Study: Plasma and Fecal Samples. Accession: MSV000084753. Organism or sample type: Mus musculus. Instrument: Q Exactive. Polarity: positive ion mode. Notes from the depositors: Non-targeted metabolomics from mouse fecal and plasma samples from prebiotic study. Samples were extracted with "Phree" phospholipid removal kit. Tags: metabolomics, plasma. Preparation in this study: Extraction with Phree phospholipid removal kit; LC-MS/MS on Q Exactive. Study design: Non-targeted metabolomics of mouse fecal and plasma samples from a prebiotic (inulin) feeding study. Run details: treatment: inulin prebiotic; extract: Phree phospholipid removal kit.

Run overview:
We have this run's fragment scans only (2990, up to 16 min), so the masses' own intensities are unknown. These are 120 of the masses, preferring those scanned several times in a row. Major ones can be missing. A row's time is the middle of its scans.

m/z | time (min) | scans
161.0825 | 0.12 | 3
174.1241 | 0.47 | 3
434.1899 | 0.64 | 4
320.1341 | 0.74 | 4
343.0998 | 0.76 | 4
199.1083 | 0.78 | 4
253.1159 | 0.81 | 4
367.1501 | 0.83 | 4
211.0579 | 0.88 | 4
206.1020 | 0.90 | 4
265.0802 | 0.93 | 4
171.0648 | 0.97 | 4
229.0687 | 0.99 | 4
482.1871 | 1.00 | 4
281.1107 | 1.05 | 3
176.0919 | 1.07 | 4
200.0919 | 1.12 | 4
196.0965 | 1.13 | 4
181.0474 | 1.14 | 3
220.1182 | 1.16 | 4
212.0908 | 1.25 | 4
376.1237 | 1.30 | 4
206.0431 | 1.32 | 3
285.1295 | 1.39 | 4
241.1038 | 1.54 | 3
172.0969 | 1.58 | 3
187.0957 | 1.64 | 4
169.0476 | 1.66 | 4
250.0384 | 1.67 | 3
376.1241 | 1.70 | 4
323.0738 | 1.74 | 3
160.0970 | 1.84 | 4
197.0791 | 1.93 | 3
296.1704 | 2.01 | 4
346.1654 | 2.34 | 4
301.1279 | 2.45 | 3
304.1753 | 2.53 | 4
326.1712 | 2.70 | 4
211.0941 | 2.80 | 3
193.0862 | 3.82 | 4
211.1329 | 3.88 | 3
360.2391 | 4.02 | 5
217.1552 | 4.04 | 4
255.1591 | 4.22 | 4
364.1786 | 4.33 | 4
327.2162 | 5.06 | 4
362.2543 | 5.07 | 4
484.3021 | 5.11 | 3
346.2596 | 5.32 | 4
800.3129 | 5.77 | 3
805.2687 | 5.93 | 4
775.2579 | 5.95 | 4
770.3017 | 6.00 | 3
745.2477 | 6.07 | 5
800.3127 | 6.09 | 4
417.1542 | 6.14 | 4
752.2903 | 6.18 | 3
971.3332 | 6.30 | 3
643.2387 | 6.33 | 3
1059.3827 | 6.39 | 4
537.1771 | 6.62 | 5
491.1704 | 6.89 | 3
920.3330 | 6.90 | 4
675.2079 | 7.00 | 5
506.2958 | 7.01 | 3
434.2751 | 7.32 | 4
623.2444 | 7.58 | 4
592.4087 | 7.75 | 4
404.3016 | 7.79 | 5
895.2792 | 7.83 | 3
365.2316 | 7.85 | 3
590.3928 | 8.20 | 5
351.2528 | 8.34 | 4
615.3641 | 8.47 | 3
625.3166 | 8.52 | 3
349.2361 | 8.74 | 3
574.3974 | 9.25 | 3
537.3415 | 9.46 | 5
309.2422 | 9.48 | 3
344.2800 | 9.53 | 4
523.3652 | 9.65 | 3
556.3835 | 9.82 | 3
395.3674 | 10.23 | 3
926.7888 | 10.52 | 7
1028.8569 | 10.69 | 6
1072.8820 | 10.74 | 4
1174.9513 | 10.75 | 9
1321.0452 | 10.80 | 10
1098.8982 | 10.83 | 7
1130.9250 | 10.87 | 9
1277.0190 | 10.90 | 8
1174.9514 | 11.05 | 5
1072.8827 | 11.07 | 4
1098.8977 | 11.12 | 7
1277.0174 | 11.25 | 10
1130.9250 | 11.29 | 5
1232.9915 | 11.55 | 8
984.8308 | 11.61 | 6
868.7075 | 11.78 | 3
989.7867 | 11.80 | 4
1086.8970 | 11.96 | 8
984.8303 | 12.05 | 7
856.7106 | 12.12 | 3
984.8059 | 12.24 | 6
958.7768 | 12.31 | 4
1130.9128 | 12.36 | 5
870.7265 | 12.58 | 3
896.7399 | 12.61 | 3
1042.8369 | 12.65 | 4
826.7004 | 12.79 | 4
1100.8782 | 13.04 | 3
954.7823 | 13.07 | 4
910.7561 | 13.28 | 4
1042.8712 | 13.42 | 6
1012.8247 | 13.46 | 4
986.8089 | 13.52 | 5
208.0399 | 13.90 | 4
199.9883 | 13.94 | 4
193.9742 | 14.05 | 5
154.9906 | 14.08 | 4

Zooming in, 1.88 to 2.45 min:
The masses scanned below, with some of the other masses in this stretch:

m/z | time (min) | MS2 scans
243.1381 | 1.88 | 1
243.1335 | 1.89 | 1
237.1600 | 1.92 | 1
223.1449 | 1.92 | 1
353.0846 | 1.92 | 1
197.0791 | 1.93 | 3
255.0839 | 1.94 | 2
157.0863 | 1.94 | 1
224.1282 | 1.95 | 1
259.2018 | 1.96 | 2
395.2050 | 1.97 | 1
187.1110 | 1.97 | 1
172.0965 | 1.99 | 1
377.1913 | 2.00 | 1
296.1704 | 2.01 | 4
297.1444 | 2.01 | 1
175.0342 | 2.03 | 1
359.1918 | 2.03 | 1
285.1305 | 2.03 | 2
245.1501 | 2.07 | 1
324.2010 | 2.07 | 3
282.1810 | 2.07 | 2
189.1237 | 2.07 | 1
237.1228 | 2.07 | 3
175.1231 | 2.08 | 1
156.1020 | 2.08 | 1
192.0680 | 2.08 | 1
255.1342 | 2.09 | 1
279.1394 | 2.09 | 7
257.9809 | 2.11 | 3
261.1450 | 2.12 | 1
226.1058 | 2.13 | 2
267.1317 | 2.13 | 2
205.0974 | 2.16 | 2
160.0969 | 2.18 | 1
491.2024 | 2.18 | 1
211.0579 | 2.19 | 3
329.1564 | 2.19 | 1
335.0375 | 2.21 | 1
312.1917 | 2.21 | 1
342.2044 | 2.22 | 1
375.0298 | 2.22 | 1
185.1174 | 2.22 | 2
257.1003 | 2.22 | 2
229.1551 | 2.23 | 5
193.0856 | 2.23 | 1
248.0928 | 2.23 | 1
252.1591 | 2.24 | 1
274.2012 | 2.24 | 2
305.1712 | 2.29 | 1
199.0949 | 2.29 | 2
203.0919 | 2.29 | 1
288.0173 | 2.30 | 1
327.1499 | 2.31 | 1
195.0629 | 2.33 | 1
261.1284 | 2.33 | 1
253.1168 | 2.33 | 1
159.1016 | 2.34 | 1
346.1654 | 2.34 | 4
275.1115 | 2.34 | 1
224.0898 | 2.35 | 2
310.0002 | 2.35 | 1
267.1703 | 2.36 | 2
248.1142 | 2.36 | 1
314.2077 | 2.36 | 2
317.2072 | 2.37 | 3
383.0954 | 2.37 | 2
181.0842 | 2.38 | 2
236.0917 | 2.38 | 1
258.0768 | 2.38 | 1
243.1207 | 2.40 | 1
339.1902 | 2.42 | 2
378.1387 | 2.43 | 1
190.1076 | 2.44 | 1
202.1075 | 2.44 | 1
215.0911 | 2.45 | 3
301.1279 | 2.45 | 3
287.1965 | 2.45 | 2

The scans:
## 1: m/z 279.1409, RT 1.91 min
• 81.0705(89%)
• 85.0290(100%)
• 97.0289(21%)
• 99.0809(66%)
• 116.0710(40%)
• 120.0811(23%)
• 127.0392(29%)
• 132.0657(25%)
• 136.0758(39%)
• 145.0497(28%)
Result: By mass alone: 136.0758 C8H10NO+, 99.0809 C6H11O+, 97.0289 C5H5O2+, 85.0290 C4H5O2+, 81.0705 C6H9+. No formula scored well. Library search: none.

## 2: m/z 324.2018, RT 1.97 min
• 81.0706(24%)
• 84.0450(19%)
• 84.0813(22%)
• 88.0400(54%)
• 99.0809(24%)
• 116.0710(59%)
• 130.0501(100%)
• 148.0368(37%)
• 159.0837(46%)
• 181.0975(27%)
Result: By mass alone: 116.0710 C5H10NO2+, 99.0809 C6H11O+, 88.0400 C3H6NO2+, 84.0813 C5H10N+, 84.0450 C4H6NO+, 81.0706 C6H9+. No formula scored well. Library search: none.

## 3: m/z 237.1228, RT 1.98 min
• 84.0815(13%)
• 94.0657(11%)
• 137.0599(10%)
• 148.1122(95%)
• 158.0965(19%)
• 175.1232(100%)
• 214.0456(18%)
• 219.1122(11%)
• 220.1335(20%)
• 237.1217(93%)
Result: Neutral losses: H2O to 219.1122. Candidate ion formulas, none certain: C12H17N2O3+ 0.68. The first would be C12H16N2O3 as [M+H]+. Assuming C12H17N2O3+: assigned ions: 175.1232 C11H15N2+, 158.0965 C11H12N+, 148.1122 C10H14N+, 137.0599 C8H9O2+, 94.0657 C6H8N+, 84.0815 C5H10N+. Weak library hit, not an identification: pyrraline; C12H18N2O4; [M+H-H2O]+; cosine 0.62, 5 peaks.

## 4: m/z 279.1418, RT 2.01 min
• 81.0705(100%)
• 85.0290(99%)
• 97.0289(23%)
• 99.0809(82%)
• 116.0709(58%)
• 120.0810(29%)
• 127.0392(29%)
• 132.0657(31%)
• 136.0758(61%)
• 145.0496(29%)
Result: By mass alone: 136.0758 C8H10NO+, 132.0657 C5H10NO3+, 120.0810 C8H10N+, 116.0709 C5H10NO2+, 99.0809 C6H11O+, 97.0289 C5H5O2+, 85.0290 C4H5O2+, 81.0705 C6H9+. No formula scored well. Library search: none.

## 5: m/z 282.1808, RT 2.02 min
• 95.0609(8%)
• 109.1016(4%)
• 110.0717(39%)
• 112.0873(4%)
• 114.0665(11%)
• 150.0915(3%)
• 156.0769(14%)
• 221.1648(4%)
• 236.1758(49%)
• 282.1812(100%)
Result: C14H24N3O3+; most likely C14H23N3O3 as [M+H]+. No structure assigned.
Structure candidates for C14H23N3O3 [M+H]+, most likely first: 3-(1H-imidazol-5-yl)-2-(octanoylamino)propanoic acid, CCCCCCCC(=O)NC(Cc1cnc[nH]1)C(=O)O 0.21; none of these 0.79
Annotated peaks: 95.0609 C5H7N2+ (C9H17NO3 lost); 109.1016 C8H13+ (C6H11N3O3 lost); 110.0717 C5H8N3+ (C9H16O3 lost); 112.0873 C5H10N3+ (C9H14O3 lost); 114.0665 C4H8N3O+ (C10H16O2 lost); 150.0915 C9H12NO+ (C5H12N2O2 lost); 156.0769 C6H10N3O2+ (C8H14O lost); 221.1648 C13H21N2O+ (CH3NO2 lost); 236.1758 C13H22N3O+ (CH2O2 lost); 282.1812 C14H24N3O3+ precursor

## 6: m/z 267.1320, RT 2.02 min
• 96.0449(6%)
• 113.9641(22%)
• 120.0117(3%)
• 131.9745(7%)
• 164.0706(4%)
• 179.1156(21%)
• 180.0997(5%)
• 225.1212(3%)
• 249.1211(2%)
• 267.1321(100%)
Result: C11H20N2NaO4+; most likely C11H20N2O4 as [M+Na]+. No structure assigned.
Structure candidates for C11H20N2O4 [M+Na]+, most likely first: CC(=O)NCCCCCC(NC(C)=O)C(=O)O (in silico) 0.07; CC(=O)NC(CCCCN(C)C(C)=O)C(=O)O (in silico) 0.05; none of these 0.88
Annotated peaks: 96.0449 C5H6NO+ (C6H14NNaO3 lost); 164.0706 C9H10NO2+; 179.1156 C8H16N2NaO+ (C3H4O3 lost); 180.0997 C8H15NNaO2+ (C3H5NO2 lost); 225.1212 C9H18N2NaO3+ (C2H2O lost); 249.1211 C11H18N2NaO3+ (H2O lost); 267.1321 C11H20N2NaO4+ precursor

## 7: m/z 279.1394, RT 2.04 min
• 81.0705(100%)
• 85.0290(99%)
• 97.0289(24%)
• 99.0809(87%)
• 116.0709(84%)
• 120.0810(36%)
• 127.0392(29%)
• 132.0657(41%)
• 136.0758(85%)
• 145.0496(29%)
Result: By mass alone: 132.0657 C5H10NO3+, 116.0709 C5H10NO2+, 99.0809 C6H11O+, 97.0289 C5H5O2+, 85.0290 C4H5O2+, 81.0705 C6H9+. No formula scored well. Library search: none.

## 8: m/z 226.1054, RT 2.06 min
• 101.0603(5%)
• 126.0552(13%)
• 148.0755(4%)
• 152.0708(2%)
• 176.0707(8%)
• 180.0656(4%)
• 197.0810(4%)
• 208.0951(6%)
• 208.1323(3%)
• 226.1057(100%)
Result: C9H17NNaO4+; most likely C9H17NO4 as [M+Na]+. No structure assigned. Another ion of the same compound would help confirm this.
Annotated peaks: 101.0603 C5H9O2+ (C4H8NNaO2 lost); 126.0552 C6H8NO2+; 148.0755 C9H10NO+; 152.0708 C8H10NO2+; 208.0951 C9H15NNaO3+ (H2O lost); 226.1057 C9H17NNaO4+ precursor

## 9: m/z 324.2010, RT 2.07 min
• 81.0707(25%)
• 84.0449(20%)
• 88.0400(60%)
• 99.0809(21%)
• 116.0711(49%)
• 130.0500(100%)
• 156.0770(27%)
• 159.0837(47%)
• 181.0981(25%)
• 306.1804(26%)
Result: By mass alone: 156.0770 C6H10N3O2+, 116.0711 C5H10NO2+, 99.0809 C6H11O+, 88.0400 C3H6NO2+, 84.0449 C4H6NO+, 81.0707 C6H9+. No formula scored well. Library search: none.

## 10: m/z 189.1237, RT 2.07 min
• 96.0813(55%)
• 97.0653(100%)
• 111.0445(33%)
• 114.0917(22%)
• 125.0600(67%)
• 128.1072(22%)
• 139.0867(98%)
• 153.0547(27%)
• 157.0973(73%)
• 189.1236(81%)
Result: C8H17N2O3+; most likely C8H16N2O3 as [M+H]+. No structure assigned.
Structure candidates for C8H16N2O3 [M+H]+, most likely first: methyl 7-hydrazinyl-7-oxoheptanoate, COC(=O)CCCCCC(=O)NN 0.10; none of these 0.90
Annotated peaks: 96.0813 C6H10N+ (C2H7NO3 lost); 97.0653 C6H9O+ (C2H8N2O2 lost); 111.0445 C6H7O2+; 114.0917 C6H12NO+ (C2H5NO2 lost); 125.0600 C7H9O2+; 128.1072 C7H14NO+ (CH3NO2 lost); 139.0867 C7H11N2O+; 157.0973 C7H13N2O2+ (CH4O lost); 189.1236 C8H17N2O3+ precursor

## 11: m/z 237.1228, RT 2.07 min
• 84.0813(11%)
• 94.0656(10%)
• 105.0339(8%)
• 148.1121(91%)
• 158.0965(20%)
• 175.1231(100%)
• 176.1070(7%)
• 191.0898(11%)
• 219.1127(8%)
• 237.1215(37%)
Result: The ion is C12H17N2O3+.
Structure candidates for C12H18N2O4 [M+H-H2O]+, most likely first: pyrraline, NC(CCCCn1c(C=O)ccc1CO)C(=O)O 0.25; none of these 0.75
Annotated peaks: 84.0813 C5H10N+ (C7H7NO3 lost); 94.0656 C6H8N+ (C6H9NO3 lost); 105.0339 C7H5O+ (C5H12N2O2 lost); 148.1121 C10H14N+ (C2H3NO3 lost); 158.0965 C11H12N+ (CH5NO3 lost); 175.1231 C11H15N2+ (CH2O3 lost); 176.1070 C11H14NO+ (CH3NO2 lost); 219.1127 C12H15N2O2+ (H2O lost); 237.1215 C12H17N2O3+ precursor

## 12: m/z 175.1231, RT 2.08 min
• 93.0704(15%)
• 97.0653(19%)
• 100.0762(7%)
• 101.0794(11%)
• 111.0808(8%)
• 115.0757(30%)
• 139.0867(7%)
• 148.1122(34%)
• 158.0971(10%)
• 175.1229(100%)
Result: Best ion formula, uncertain: C11H15N2+. Possibly formed in the source.

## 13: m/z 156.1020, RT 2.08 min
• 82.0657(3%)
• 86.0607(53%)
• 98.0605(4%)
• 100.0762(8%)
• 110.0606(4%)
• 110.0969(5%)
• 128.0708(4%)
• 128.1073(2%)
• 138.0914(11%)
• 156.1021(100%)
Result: The ion is C8H14NO2+.
Annotated peaks: 82.0657 C5H8N+ (C3H6O2 lost); 86.0607 C4H8NO+ (C4H6O lost); 98.0605 C5H8NO+ (C3H6O lost); 100.0762 C5H10NO+ (C3H4O lost); 110.0606 C6H8NO+ (C2H6O lost); 110.0969 C7H12N+ (CH2O2 lost); 128.0708 C6H10NO2+ (C2H4 lost); 128.1073 C7H14NO+ (CO lost); 138.0914 C8H12NO+ (H2O lost); 156.1021 C8H14NO2+ precursor

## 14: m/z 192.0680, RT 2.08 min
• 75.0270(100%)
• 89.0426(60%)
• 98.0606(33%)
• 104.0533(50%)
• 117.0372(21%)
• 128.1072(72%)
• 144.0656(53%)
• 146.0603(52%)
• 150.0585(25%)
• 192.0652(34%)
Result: C7H14NO3S+; most likely C7H13NO3S as [M+H]+. No structure assigned.
Annotated peaks: 75.0270 C3H7S+ (C4H7NO3 lost); 89.0426 C4H9S+ (C3H5NO3 lost); 98.0606 C5H8NO+ (C2H6O2S lost); 104.0533 C4H10NS+ (C3H4O3 lost); 117.0372 C5H9OS+ (C2H5NO2 lost); 128.1072 C7H14NO+ (O2S lost); 144.0656 C6H10NO3+ (CH4S lost); 150.0585 C5H12NO2S+ (C2H2O lost)

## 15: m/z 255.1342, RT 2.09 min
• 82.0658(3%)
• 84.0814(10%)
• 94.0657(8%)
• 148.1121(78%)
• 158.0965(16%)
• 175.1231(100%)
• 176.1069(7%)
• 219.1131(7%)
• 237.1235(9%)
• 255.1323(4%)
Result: [M+H]+ of C12H18N2O4, probably pyrraline, NC(CCCCn1c(C=O)ccc1CO)C(=O)O. Class: Carboxylic acids and derivatives.
Structure candidates for C12H18N2O4 [M+H]+, most likely first: pyrraline, NC(CCCCn1c(C=O)ccc1CO)C(=O)O 0.70; NC(CCCCc1cc(CO)[nH]c1C=O)C(=O)O 0.04; none of these 0.26
Annotated peaks: 84.0814 C5H10N+ (C7H9NO4 lost); 94.0657 C6H8N+ (C6H11NO4 lost); 148.1121 C10H14N+ (C2H5NO4 lost); 158.0965 C11H12N+; 175.1231 C11H15N2+ (CH4O4 lost); 176.1069 C11H14NO+ (CH5NO3 lost); 219.1131 C12H15N2O2+ (2 H2O lost); 237.1235 C12H17N2O3+ (H2O lost); 255.1323 C12H19N2O4+ precursor

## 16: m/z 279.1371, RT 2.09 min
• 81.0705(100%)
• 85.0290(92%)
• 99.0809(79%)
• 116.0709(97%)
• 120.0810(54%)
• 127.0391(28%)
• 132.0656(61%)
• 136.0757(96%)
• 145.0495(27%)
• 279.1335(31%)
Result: Candidate ion formulas, none certain: C11H23N2O4S+ 0.89. Assuming C11H23N2O4S+: assigned product ions: 145.0495 C6H9O4+, 136.0757 C8H10NO+, 132.0656 C5H10NO3+, 127.0391 C6H7O3+, 120.0810 C8H10N+, 116.0709 C5H10NO2+, 99.0809 C6H11O+, 85.0290 C4H5O2+, 81.0705 C6H9+. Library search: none.

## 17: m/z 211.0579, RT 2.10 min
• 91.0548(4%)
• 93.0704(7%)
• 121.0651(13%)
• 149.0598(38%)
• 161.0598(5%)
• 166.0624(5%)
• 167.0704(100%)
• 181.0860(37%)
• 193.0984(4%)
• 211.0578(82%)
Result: No formula scored well. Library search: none.

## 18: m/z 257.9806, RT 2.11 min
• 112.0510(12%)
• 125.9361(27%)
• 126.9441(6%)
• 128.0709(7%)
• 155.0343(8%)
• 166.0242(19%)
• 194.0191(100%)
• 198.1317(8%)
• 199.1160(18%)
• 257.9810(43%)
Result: No formula scored well. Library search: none.

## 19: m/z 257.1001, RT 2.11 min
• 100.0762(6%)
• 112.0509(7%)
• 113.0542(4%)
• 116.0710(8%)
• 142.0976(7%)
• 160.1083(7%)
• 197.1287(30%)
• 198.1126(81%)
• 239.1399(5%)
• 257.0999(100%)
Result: By mass alone: 160.1083 C6H14N3O2+, 142.0976 C6H12N3O+, 116.0710 C5H10NO2+, 112.0509 C4H6N3O+, 100.0762 C5H10NO+. No formula scored well. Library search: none.

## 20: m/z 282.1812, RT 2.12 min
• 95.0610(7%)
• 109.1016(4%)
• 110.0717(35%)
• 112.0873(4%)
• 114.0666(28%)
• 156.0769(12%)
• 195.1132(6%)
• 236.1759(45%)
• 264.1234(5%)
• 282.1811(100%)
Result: C14H24N3O3+; most likely C14H23N3O3 as [M+H]+. No structure assigned.
Structure candidates for C14H23N3O3 [M+H]+, most likely first: 3-(1H-imidazol-5-yl)-2-(octanoylamino)propanoic acid, CCCCCCCC(=O)NC(Cc1cnc[nH]1)C(=O)O 0.21; none of these 0.79
Annotated peaks: 95.0610 C5H7N2+ (C9H17NO3 lost); 109.1016 C8H13+ (C6H11N3O3 lost); 110.0717 C5H8N3+ (C9H16O3 lost); 112.0873 C5H10N3+ (C9H14O3 lost); 114.0666 C4H8N3O+ (C10H16O2 lost); 156.0769 C6H10N3O2+ (C8H14O lost); 195.1132 C10H15N2O2+ (C4H9NO lost); 236.1759 C13H22N3O+ (CH2O2 lost); 282.1811 C14H24N3O3+ precursor

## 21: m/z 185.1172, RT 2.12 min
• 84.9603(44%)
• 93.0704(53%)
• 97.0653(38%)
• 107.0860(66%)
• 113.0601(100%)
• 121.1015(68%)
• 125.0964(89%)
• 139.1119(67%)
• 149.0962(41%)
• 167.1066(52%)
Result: The ion is C10H17O3+.
Annotated peaks: 93.0704 C7H9+ (C3H8O3 lost); 97.0653 C6H9O+ (C4H8O2 lost); 107.0860 C8H11+ (C2H6O3 lost); 113.0601 C6H9O2+ (C4H8O lost); 121.1015 C9H13+ (CH2O2 + H2O lost); 125.0964 C8H13O+ (C2H4O2 lost); 139.1119 C9H15O+ (CH2O2 lost); 149.0962 C10H13O+ (2 H2O lost); 167.1066 C10H15O2+ (H2O lost)

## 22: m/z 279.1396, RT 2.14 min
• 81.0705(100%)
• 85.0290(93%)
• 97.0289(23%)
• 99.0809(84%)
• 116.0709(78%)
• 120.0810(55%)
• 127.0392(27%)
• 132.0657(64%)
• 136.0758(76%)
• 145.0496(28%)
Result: By mass alone: 116.0709 C5H10NO2+, 99.0809 C6H11O+, 97.0289 C5H5O2+, 85.0290 C4H5O2+, 81.0705 C6H9+. No formula scored well. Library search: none.

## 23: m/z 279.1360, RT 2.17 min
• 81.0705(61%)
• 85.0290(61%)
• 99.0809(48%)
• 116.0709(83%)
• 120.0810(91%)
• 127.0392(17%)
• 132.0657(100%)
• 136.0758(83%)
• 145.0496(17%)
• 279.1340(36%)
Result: By mass alone: 136.0758 C8H10NO+, 132.0657 C5H10NO3+, 127.0392 C6H7O3+, 120.0810 C8H10N+, 116.0709 C5H10NO2+, 99.0809 C6H11O+, 85.0290 C4H5O2+, 81.0705 C6H9+. No formula scored well. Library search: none.

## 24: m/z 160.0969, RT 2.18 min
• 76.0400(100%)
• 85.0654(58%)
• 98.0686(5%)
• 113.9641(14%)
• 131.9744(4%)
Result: C7H14NO3+; most likely C7H13NO3 as [M+H]+. No structure assigned.
Structure candidates for C7H13NO3 [M+H]+, most likely first: Gly-C5:0, CCCCC(=O)NCC(=O)O 0.07; Isovalerylglycine, CC(C)CC(=O)NCC(=O)O 0.07; none of these 0.86
Annotated peaks: 76.0400 C2H6NO2+ (C5H8O lost); 85.0654 C5H9O+ (C2H5NO2 lost)

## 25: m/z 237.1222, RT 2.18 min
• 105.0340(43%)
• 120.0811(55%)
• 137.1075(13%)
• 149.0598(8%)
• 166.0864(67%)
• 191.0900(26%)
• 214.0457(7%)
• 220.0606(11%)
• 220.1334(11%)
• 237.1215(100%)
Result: Appears at about the same time as scan 15, and the two masses fit one molecule, C12H18N2O4, as [M+H]+ there and [M+H-H2O]+ here. Without that clue: By mass alone: 137.1075 C8H13N2+, 120.0811 C8H10N+. No formula scored well. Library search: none.

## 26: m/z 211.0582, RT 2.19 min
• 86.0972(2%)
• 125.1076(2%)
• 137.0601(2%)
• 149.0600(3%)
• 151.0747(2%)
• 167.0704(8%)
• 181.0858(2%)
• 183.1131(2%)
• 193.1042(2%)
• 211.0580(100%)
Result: No formula scored well. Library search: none.

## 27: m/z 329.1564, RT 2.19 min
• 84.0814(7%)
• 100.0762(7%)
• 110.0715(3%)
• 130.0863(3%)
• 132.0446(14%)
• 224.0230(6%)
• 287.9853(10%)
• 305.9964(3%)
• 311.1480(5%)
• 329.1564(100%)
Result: By mass alone: 130.0863 C6H12NO2+, 110.0715 C5H8N3+, 100.0762 C5H10NO+, 84.0814 C5H10N+. No formula scored well. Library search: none.

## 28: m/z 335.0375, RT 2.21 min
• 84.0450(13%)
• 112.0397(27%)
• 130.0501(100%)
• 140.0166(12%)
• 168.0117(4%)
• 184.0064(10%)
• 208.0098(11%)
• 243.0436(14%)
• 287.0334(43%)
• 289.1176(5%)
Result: C11H15N2O6S2+; most likely C11H14N2O6S2 as [M+H]+. No structure assigned.
Annotated peaks: 84.0450 C4H6NO+; 112.0397 C5H6NO2+; 130.0501 C5H8NO3+; 140.0166 C6H6NOS+ (C5H9NO5S lost); 168.0117 C7H6NO2S+ (C4H9NO4S lost); 184.0064 C7H6NO3S+ (C4H9NO3S lost); 208.0098 C6H10NO3S2+ (C5H5NO3 lost); 243.0436 C9H11N2O4S+ (C2H4O2S lost); 287.0334 C10H11N2O6S+ (CH4S lost)

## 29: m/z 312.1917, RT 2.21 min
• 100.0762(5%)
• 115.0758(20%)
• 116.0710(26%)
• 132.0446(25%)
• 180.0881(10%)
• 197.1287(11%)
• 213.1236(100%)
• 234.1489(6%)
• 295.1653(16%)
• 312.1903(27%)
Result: [M+H]+ of C15H25N3O4; probably Val-pro-pro, CC(C)C(N)C(=O)N1CCCC1C(=O)N1CCCC1C(=O)O or a near isomer.
Structure candidates for C15H25N3O4 [M+H]+, most likely first: Val-pro-pro, CC(C)C(N)C(=O)N1CCCC1C(=O)N1CCCC1C(=O)O 0.31; NCCCCC(=O)N1CCCC1C(=O)N1CCCC1C(=O)O (in silico) 0.04; none of these 0.65
Annotated peaks: 100.0762 C5H10NO+; 115.0758 C6H11O2+ (C9H15N3O2 lost); 116.0710 C5H10NO2+ (C10H16N2O2 lost); 132.0446 C8H6NO+; 197.1287 C10H17N2O2+ (C5H9NO2 lost); 213.1236 C10H17N2O3+ (C5H9NO lost); 234.1489 C14H20NO2+ (CH6N2O2 lost); 295.1653 C15H23N2O4+ (NH3 lost); 312.1903 C15H26N3O4+ precursor

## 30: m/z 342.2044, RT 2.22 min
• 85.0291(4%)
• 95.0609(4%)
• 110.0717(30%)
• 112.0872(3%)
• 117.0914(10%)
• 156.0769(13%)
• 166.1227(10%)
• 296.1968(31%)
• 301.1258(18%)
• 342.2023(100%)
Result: Best ion formula, uncertain: C16H28N3O5+.
Annotated peaks: 85.0291 C4H5O2+; 95.0609 C5H7N2+; 110.0717 C5H8N3+; 112.0872 C5H10N3+; 117.0914 C6H13O2+; 156.0769 C6H10N3O2+ (C10H18O3 lost); 166.1227 C10H16NO+ (C6H12N2O4 lost); 296.1968 C15H26N3O3+ (CH2O2 lost); 342.2023 C16H28N3O5+ precursor

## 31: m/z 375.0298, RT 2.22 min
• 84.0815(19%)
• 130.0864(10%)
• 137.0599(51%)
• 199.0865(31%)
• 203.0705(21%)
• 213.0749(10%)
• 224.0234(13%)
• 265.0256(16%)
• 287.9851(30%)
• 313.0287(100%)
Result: Best ion formula, uncertain: C18H13Cl2N2O3+.
Annotated peaks: 137.0599 C8H9O2+; 199.0865 C12H11N2O+ (C6H2Cl2O2 lost); 203.0705 C12H11O3+ (C6H2Cl2N2 lost); 224.0234 C11H9ClO3+•; 287.9851 C14H6Cl2N2O+•

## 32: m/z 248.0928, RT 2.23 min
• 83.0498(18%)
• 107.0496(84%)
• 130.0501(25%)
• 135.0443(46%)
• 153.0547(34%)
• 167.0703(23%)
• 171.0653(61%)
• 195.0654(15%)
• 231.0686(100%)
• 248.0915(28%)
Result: By mass alone: 153.0547 C8H9O3+, 130.0501 C5H8NO3+, 107.0496 C7H7O+, 83.0498 C5H7O+. No formula scored well. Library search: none.

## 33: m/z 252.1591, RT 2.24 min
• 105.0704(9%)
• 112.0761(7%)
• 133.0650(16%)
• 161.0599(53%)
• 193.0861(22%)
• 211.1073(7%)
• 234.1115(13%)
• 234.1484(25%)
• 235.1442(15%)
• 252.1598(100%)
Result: The ion is C14H22NO3+.

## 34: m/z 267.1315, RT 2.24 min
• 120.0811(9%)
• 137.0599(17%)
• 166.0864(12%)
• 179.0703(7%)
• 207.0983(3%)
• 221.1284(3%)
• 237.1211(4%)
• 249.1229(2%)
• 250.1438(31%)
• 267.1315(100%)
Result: C11H20N2NaO4+; most likely C11H20N2O4 as [M+Na]+. No structure assigned. Another ion of the same compound would help confirm this.
Annotated peaks: 120.0811 C8H10N+; 137.0599 C8H9O2+; 166.0864 C9H12NO2+; 179.0703 C10H11O3+; 237.1211 C10H18N2NaO3+ (CH2O lost); 267.1315 C11H20N2NaO4+ precursor

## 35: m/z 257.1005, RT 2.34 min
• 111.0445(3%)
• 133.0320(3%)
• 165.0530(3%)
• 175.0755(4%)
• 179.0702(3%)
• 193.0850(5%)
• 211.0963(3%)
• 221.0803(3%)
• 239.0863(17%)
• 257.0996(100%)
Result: Neutral losses: 2 H2O to 221.0803, CH2O2 to 211.0963, CH2O2 + H2O to 193.0850. By mass alone: 111.0445 C6H7O2+. No formula scored well. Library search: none.

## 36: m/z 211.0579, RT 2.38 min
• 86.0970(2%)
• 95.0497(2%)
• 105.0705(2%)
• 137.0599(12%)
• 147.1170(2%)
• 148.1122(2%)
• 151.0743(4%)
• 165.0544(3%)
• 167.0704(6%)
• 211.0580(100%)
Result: By mass alone: 95.0497 C6H7O+. No formula scored well. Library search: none.

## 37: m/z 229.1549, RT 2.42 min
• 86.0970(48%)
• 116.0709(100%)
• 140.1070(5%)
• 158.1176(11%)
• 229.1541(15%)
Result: C11H21N2O3+; most likely C11H20N2O3 as [M+H]+. No structure assigned.
Structure candidates for C11H20N2O3 [M+H]+, most likely first: H-Ile-Pro-OH, CCC(C)C(N)C(=O)N1CCCC1C(=O)O 0.29; Leucylproline, CC(C)CC(N)C(=O)N1CCCC1C(=O)O 0.17; none of these 0.54
Annotated peaks: 86.0970 C5H12N+ (C6H9NO3 lost); 116.0709 C5H10NO2+ (C6H11NO lost); 140.1070 C8H14NO+ (C3H7NO2 lost); 158.1176 C8H16NO2+ (C3H5NO lost); 229.1541 C11H21N2O3+ precursor

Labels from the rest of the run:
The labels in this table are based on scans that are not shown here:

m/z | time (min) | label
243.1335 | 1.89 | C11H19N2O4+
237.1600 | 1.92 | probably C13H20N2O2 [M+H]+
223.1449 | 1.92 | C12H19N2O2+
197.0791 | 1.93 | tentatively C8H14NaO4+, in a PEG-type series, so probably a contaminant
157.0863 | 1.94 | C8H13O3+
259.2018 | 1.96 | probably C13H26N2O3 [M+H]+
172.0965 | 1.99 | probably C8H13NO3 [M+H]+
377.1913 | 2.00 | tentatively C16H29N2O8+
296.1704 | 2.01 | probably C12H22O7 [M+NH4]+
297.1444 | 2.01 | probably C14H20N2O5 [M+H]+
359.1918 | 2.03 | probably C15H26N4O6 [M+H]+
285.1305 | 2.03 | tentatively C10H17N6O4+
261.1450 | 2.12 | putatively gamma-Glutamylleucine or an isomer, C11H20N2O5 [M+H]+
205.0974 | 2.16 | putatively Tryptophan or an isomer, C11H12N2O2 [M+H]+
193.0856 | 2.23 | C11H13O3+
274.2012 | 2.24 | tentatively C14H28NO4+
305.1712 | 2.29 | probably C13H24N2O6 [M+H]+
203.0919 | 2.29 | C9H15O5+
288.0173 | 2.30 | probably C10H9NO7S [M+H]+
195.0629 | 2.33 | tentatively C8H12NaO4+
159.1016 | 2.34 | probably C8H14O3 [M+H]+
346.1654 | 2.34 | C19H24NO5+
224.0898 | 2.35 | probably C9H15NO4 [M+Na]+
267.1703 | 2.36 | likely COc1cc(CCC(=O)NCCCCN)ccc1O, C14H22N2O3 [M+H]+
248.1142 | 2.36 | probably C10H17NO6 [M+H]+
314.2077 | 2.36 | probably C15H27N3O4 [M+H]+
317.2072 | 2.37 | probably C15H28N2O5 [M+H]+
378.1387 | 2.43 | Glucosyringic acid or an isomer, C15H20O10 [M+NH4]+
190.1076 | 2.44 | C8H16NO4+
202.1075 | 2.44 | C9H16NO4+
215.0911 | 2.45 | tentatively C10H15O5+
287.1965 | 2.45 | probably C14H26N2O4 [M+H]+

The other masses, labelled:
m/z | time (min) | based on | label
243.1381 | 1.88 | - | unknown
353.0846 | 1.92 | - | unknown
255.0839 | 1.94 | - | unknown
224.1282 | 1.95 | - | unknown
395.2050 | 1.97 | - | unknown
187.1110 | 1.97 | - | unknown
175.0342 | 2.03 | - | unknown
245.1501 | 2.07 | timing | probably [M+H]+ of the molecule that gives 267.1317 (C11H20N2O4)
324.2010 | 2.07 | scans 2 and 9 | unknown
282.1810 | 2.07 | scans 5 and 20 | probably C14H23N3O3 [M+H]+
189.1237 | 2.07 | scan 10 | probably C8H16N2O3 [M+H]+
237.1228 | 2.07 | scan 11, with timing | probably [M+H-H2O]+ of the molecule that gives 255.1342 (likely pyrraline)
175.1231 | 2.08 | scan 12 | tentatively C11H15N2+
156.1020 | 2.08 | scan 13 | C8H14NO2+
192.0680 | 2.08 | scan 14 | probably C7H13NO3S [M+H]+
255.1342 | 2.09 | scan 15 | likely pyrraline, C12H18N2O4 [M+H]+
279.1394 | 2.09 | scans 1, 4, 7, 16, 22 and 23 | unknown
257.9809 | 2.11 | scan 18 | unknown
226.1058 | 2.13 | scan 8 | probably C9H17NO4 [M+Na]+
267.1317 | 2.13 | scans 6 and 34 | probably C11H20N2O4 [M+Na]+
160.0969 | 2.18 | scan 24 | probably C7H13NO3 [M+H]+
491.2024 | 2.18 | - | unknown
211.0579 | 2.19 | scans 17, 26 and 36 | unknown
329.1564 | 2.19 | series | likely an ethoxylated polymer, one of a series 44.026 Da apart in neutral mass
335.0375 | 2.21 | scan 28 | probably C11H14N2O6S2 [M+H]+
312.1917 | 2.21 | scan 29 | likely Val-pro-pro or an isomer, C15H25N3O4 [M+H]+
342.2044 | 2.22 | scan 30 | tentatively C16H28N3O5+
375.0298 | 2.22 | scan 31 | tentatively C18H13Cl2N2O3+
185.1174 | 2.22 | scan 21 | C10H17O3+
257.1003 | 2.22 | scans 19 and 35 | unknown
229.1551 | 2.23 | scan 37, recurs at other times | probably C11H20N2O3 [M+H]+ (perhaps background, or a peak's tail)
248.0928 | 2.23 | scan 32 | unknown
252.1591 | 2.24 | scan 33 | probably C14H22NO3+
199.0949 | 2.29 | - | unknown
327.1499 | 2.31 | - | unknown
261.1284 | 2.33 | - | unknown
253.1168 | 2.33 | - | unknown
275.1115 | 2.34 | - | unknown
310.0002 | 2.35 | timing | probably [M+Na]+ of the molecule that gives 288.0173 (C10H9NO7S)
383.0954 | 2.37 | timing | probably [M+Na]+ of the molecule that gives 378.1387 (Glucosyringic acid or an isomer)
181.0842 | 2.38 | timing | probably [M+Na]+ of the molecule that gives 159.1016 (C8H14O3)
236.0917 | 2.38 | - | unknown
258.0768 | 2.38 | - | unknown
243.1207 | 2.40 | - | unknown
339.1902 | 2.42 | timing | probably [M+Na]+ of the molecule that gives 317.2072 (C15H28N2O5)
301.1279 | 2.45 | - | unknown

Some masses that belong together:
- At 2.09 min, 2 masses probably come from one molecule, likely pyrraline (C12H18N2O4): 255.1342 [M+H]+ and 237.1228 [M+H-H2O]+.
- At 2.13 min, 2 masses probably come from one molecule, C11H20N2O4: 267.1317 [M+Na]+ and 245.1501 [M+H]+.
- At 2.30 min, 2 masses probably come from one molecule, C10H9NO7S: 288.0173 [M+H]+ and 310.0002 [M+Na]+.
- At 2.34 min, 2 masses probably come from one molecule, C8H14O3: 159.1016 [M+H]+ and 181.0842 [M+Na]+.
- At 2.37 min, 2 masses probably come from one molecule, C15H28N2O5: 317.2072 [M+H]+ and 339.1902 [M+Na]+.
- At 2.43 min, 2 masses probably come from one molecule, Glucosyringic acid or an isomer (C15H20O10): 378.1387 [M+NH4]+ and 383.0954 [M+Na]+.